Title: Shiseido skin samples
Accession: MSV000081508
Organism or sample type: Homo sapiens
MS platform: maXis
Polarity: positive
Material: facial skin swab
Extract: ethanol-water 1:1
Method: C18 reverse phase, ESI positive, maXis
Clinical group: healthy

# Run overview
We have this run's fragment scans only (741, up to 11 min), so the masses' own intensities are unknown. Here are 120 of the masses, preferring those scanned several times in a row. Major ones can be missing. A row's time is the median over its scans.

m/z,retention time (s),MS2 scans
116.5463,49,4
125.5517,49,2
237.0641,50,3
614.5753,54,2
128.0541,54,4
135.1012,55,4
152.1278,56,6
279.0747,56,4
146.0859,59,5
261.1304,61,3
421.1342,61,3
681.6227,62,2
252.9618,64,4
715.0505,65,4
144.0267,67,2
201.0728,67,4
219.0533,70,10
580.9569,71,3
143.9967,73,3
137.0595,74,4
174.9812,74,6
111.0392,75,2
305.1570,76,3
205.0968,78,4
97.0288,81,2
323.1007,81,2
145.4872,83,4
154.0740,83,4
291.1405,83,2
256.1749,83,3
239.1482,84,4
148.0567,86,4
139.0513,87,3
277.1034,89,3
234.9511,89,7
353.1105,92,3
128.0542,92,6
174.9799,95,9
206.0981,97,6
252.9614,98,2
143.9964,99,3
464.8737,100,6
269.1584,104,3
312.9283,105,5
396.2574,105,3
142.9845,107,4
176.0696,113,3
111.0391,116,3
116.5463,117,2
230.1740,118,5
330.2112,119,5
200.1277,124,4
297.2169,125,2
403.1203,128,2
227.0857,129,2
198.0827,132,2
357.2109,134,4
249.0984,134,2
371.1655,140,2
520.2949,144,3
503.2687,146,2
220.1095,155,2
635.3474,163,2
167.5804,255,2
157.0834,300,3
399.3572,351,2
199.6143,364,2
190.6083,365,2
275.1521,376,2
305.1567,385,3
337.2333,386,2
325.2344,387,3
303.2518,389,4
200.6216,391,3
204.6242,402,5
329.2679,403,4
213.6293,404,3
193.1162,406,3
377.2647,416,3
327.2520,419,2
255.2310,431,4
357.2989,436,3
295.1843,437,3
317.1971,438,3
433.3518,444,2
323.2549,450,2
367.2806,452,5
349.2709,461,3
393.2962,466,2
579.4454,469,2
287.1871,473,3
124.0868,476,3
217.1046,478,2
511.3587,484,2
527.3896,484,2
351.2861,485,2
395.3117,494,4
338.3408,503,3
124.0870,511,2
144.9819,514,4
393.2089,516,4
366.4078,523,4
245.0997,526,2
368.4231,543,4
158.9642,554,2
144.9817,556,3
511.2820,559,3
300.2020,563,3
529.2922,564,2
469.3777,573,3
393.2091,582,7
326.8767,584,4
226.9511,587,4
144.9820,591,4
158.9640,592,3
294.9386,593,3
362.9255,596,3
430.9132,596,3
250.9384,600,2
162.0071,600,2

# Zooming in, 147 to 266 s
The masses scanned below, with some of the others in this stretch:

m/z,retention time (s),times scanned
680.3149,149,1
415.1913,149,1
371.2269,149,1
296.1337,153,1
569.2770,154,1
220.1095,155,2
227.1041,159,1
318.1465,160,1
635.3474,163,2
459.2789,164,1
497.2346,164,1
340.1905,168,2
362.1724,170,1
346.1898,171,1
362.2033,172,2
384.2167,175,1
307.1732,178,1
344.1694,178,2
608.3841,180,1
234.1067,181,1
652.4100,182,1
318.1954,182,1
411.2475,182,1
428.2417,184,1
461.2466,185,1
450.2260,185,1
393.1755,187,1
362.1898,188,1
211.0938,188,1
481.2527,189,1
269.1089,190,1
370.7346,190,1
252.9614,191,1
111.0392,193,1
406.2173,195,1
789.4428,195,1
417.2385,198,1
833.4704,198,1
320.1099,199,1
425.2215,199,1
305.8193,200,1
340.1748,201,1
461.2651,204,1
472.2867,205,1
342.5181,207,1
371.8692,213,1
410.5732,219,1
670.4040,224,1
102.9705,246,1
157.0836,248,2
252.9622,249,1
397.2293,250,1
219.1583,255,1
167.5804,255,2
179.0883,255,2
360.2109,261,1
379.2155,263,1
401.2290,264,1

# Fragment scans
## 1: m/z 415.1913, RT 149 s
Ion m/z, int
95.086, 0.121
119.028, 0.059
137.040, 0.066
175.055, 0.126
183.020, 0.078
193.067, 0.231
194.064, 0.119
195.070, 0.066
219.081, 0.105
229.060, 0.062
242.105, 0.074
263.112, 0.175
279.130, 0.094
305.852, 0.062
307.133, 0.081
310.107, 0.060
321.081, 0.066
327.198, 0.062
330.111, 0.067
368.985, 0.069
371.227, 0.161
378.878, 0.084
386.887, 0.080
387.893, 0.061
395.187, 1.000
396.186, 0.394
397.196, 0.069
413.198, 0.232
Precursor loses HF to 395.187. By mass alone: 95.086 C7H11+. Formula: undetermined. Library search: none.

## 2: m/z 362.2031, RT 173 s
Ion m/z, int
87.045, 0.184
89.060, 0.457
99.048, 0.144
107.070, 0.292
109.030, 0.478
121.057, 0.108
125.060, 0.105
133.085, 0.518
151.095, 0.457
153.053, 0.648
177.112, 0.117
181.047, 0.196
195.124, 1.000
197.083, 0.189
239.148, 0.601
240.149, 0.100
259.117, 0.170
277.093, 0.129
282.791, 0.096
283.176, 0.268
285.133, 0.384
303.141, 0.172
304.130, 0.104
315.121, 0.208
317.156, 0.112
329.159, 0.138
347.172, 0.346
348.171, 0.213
By mass alone: 107.070 C4H11O3+, 89.060 C4H9O2+, 87.045 C4H7O2+. Formula: undetermined. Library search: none.

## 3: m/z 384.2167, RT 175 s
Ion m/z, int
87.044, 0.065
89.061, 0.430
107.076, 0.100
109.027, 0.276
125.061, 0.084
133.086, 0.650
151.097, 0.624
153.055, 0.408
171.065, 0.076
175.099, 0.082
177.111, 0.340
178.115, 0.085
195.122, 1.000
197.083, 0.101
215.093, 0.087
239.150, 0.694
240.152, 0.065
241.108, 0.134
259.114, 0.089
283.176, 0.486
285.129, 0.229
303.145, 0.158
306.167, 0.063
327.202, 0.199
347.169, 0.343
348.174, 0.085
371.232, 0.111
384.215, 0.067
By mass alone: 89.061 C4H9O2+, 87.044 C4H7O2+. Formula: undetermined. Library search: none.

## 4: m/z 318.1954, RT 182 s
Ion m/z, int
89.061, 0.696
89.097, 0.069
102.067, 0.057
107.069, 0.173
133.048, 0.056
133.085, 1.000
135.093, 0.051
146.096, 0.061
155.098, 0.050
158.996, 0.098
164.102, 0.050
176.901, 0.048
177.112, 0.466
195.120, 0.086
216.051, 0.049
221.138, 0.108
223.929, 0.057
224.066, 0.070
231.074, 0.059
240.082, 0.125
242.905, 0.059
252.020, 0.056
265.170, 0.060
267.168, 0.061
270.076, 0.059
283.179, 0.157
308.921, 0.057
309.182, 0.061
By mass alone: 107.069 C4H11O3+, 89.097 C5H13O+, 89.061 C4H9O2+. Formula: undetermined. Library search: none.

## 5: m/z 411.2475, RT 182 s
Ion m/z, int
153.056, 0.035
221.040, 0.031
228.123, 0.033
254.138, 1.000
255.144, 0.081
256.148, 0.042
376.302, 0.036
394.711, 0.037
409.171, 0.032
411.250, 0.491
Likely formula C21H34N2O6 ([M+H]+, ion C21H35N2O6+). Likely class: Carboxylic acids and derivatives.
Assigned peaks: 411.250: precursor | 254.138: C13H20NO4+
Chance of each structure for C21H34N2O6 [M+H]+: O=C(CCCC(=O)NCC1CCC(C(=O)O)CC1)NCC1CCC(C(=O)O)CC1 (in silico) 0.15 | none of these 0.85

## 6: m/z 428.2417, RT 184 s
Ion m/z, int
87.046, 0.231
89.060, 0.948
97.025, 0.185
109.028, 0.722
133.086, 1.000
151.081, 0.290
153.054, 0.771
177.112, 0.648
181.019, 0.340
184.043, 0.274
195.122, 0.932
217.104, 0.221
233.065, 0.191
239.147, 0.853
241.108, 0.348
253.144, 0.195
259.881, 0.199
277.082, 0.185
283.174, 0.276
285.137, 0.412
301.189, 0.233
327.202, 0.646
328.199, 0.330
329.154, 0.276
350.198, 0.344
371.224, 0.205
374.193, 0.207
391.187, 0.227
Precursor loses C6H6 to 350.198. By mass alone: 89.060 C4H9O2+, 87.046 C4H7O2+. Formula: undetermined. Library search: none.

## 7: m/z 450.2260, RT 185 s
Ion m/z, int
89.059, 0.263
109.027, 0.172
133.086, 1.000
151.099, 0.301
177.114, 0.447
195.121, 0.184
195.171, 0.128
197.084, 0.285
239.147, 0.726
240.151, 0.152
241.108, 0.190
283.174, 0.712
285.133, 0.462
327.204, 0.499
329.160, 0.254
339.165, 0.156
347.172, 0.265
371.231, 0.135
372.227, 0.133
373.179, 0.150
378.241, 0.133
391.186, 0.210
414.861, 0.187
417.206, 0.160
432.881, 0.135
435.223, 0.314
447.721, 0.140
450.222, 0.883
By mass alone: 89.059 C4H9O2+. Candidate ion formulas, none certain: C20H37NO8P+ 0.10. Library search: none.

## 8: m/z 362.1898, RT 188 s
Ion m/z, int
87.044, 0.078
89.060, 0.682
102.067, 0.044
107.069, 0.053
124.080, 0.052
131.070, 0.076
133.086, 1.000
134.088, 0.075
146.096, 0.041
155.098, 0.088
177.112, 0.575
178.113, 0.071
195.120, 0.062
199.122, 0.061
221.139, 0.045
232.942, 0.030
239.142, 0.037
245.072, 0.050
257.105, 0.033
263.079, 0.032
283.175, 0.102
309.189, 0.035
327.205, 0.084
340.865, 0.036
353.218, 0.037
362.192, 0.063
By mass alone: 107.069 C4H11O3+, 89.060 C4H9O2+, 87.044 C4H7O2+. Formula: undetermined. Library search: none.

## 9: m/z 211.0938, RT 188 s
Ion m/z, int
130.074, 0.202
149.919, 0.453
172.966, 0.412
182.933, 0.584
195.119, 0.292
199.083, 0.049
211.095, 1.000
Ion formula C9H16NaO4+; adduct and structure open. This ion alone may not settle the call. Much of the strong signal is not assigned to this ion.

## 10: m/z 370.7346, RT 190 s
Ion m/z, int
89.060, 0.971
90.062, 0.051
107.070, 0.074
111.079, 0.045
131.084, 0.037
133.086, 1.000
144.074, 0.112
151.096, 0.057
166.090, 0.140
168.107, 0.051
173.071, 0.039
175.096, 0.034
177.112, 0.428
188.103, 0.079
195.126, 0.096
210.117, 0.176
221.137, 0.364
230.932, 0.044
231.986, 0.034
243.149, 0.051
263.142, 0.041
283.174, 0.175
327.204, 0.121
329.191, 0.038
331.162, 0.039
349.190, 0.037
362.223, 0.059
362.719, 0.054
By mass alone: 107.070 C4H11O3+, 89.060 C4H9O2+. Formula: undetermined. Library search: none.

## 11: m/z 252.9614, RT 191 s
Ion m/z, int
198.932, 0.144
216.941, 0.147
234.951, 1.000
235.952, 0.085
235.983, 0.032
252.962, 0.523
Reads as inorganic or metal-containing ion.

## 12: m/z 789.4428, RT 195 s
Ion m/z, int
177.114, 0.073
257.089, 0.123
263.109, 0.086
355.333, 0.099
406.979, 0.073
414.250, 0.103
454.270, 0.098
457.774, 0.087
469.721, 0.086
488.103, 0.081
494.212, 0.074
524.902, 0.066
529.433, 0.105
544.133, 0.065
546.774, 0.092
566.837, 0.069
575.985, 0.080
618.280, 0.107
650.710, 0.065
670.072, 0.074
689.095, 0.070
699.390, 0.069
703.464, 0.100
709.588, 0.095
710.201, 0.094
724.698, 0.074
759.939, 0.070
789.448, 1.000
Tentative composition C34H70NaO18+. This ion alone may not settle the call.

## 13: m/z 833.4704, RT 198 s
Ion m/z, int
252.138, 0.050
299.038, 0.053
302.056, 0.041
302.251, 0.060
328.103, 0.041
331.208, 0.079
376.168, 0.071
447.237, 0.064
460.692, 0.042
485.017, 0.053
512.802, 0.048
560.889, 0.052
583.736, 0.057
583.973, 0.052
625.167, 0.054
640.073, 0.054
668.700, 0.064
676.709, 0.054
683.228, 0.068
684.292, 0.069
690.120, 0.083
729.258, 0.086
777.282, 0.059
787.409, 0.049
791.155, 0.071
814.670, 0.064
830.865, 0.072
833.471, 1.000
Tentative composition C36H74NaO19+. This ion alone may not settle the call.

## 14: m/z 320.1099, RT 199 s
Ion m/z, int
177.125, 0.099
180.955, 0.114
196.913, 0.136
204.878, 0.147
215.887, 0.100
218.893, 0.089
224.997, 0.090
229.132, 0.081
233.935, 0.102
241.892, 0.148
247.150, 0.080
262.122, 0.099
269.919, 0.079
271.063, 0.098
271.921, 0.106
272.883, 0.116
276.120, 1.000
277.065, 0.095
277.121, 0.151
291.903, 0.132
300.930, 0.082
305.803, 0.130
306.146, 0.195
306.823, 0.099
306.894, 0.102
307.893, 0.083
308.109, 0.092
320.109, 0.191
Tentative composition C14H19NNaO6+. This scan alone may not settle the call. Much of the strong signal is not assigned to this ion.

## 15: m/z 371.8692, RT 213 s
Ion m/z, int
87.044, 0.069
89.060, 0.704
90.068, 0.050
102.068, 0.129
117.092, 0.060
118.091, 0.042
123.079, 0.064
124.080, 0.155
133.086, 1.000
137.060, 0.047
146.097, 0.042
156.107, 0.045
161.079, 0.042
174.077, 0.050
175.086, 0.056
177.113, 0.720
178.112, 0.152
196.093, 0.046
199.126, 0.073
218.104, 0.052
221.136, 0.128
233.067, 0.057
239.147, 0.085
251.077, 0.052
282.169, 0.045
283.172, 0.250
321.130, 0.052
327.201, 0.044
By mass alone: 89.060 C4H9O2+, 87.044 C4H7O2+. Formula: undetermined. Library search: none.

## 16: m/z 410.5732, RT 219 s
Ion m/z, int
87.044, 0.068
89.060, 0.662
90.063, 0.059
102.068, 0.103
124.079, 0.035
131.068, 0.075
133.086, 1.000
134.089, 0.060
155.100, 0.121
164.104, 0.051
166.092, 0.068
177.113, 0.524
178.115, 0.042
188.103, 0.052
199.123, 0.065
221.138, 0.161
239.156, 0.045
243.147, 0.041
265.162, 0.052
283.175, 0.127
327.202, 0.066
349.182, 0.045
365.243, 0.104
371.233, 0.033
By mass alone: 89.060 C4H9O2+, 87.044 C4H7O2+. Formula: undetermined. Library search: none.

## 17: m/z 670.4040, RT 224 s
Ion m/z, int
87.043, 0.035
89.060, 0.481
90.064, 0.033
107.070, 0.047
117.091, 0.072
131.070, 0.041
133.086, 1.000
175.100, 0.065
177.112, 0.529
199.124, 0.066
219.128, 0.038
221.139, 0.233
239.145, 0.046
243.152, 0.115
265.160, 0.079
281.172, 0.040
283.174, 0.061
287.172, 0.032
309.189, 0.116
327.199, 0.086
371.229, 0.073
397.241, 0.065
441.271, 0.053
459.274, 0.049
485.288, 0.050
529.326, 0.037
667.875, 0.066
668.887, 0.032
Tentative composition C31H60NO14+. This scan alone may not settle the call.
Assigned peaks: 441.271: C20H41O10+ | 397.241: C18H37O9+ | 371.229: C16H35O9+ | 283.174: C12H27O7+ | 265.160: C19H21O+ | 239.145: C17H19O+ | 221.139: C10H21O5+ | 177.112: C8H17O4+ | 133.086: C6H13O3+ | 131.070: C6H11O3+ | 117.091: C6H13O2+ | 107.070: C4H11O3+ | 89.060: C4H9O2+

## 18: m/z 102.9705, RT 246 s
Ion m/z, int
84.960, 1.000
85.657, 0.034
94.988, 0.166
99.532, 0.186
Reads as inorganic or metal-containing ion. This scan alone may not settle the call.

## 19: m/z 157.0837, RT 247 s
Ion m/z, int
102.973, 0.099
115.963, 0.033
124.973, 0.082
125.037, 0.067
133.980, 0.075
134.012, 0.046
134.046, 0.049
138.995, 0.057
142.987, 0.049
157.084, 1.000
Tentative composition C6H14NaO3+. This scan alone may not settle the call.

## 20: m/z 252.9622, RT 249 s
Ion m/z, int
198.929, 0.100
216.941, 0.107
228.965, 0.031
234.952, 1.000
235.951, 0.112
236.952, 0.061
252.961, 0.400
Reads as inorganic or metal-containing ion.

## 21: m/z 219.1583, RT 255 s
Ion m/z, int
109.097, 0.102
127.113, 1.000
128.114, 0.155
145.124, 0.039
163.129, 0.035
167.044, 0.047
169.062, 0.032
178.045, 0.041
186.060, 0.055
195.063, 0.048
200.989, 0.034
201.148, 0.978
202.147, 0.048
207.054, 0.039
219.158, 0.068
Precursor loses H2O to 201.148. Candidate ion formulas, none certain: C11H23O4+ 0.93. If right, neutral C11H22O4, [M+H]+. Under C11H23O4+: peaks explained: 201.148 C11H21O3+, 127.113 C8H15O+. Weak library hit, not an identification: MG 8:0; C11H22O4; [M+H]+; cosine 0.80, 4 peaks.

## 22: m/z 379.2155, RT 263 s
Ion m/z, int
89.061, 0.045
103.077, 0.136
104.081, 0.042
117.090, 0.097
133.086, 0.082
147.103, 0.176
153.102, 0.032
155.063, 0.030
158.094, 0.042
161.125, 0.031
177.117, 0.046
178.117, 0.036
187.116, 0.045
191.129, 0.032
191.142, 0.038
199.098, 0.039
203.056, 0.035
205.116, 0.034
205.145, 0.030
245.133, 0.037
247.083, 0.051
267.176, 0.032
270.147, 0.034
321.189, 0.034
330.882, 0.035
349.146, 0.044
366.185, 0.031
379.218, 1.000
By mass alone: 103.077 C5H11O2+, 89.061 C4H9O2+. Formula: undetermined. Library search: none.

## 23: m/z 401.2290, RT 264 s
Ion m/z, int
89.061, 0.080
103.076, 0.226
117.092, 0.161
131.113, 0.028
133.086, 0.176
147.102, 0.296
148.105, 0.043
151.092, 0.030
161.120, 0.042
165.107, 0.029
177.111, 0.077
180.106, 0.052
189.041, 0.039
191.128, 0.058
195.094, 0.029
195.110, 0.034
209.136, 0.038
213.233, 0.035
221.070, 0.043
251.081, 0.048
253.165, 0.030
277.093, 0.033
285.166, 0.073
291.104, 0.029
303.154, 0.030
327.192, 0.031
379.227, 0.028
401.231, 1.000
Tentative composition C19H33N2O7+. This spectrum alone may not be enough to confirm it.
Assigned peaks: 401.231: precursor | 327.192: C16H27N2O5+ loss of C3H6O2 | 303.154: C13H23N2O6+ loss of C6H10O | 285.166: C10H25N2O7+ | 253.165: C11H25O6+ | 213.233: C13H29N2+ | 195.094: C13H11N2+ | 191.128: C9H19O4+ | 189.041: C7H9O6+ | 177.111: C8H17O4+ | 147.102: C7H15O3+ | 133.086: C6H13O3+ | 117.092: C6H13O2+ | 103.076: C5H11O2+ | 89.061: C4H9O2+

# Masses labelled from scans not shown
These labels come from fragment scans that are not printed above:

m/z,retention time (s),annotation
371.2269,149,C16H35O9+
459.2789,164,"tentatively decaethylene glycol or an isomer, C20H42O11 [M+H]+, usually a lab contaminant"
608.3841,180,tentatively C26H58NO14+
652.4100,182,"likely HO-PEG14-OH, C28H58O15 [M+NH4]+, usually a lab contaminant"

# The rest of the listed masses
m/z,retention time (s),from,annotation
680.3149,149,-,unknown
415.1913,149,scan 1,unknown
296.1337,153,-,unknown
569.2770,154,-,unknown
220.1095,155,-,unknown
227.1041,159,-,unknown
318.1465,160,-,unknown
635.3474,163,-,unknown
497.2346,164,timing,"probably [M+K]+ of the molecule that gives 459.2789 (tentatively decaethylene glycol or an isomer), usually a lab contaminant"
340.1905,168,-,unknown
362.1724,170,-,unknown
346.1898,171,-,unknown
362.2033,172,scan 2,unknown
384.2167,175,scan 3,unknown
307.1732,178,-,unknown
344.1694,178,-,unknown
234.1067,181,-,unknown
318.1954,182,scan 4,unknown
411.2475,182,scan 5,probably C21H34N2O6 [M+H]+
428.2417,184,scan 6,unknown
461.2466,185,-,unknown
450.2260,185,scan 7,unknown
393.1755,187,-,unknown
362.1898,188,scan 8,unknown
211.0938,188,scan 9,probably C9H16NaO4+ (the spectrum may be mixed)
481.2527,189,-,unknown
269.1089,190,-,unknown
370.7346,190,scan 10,unknown
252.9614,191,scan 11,probably an inorganic or metal-containing ion
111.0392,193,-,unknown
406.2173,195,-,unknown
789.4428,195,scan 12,tentatively C34H70NaO18+
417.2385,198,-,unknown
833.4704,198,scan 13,tentatively C36H74NaO19+
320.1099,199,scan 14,tentatively C14H19NNaO6+ (the spectrum may be mixed)
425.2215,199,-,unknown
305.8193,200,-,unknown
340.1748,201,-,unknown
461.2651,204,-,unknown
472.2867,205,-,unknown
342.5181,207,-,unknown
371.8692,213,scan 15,unknown
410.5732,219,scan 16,unknown
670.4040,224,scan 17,tentatively C31H60NO14+
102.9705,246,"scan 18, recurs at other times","probably an inorganic or metal-containing ion (perhaps background, or a peak's tail)"
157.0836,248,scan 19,tentatively C6H14NaO3+
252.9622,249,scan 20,probably an inorganic or metal-containing ion
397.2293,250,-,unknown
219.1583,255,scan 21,unknown
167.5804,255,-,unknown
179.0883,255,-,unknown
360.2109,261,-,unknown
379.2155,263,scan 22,unknown
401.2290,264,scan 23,tentatively C19H33N2O7+

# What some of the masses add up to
- At 164 s, 2 masses probably come from one molecule, tentatively decaethylene glycol or an isomer (C20H42O11), usually a lab contaminant: 459.2789 [M+H]+ and 497.2346 [M+K]+.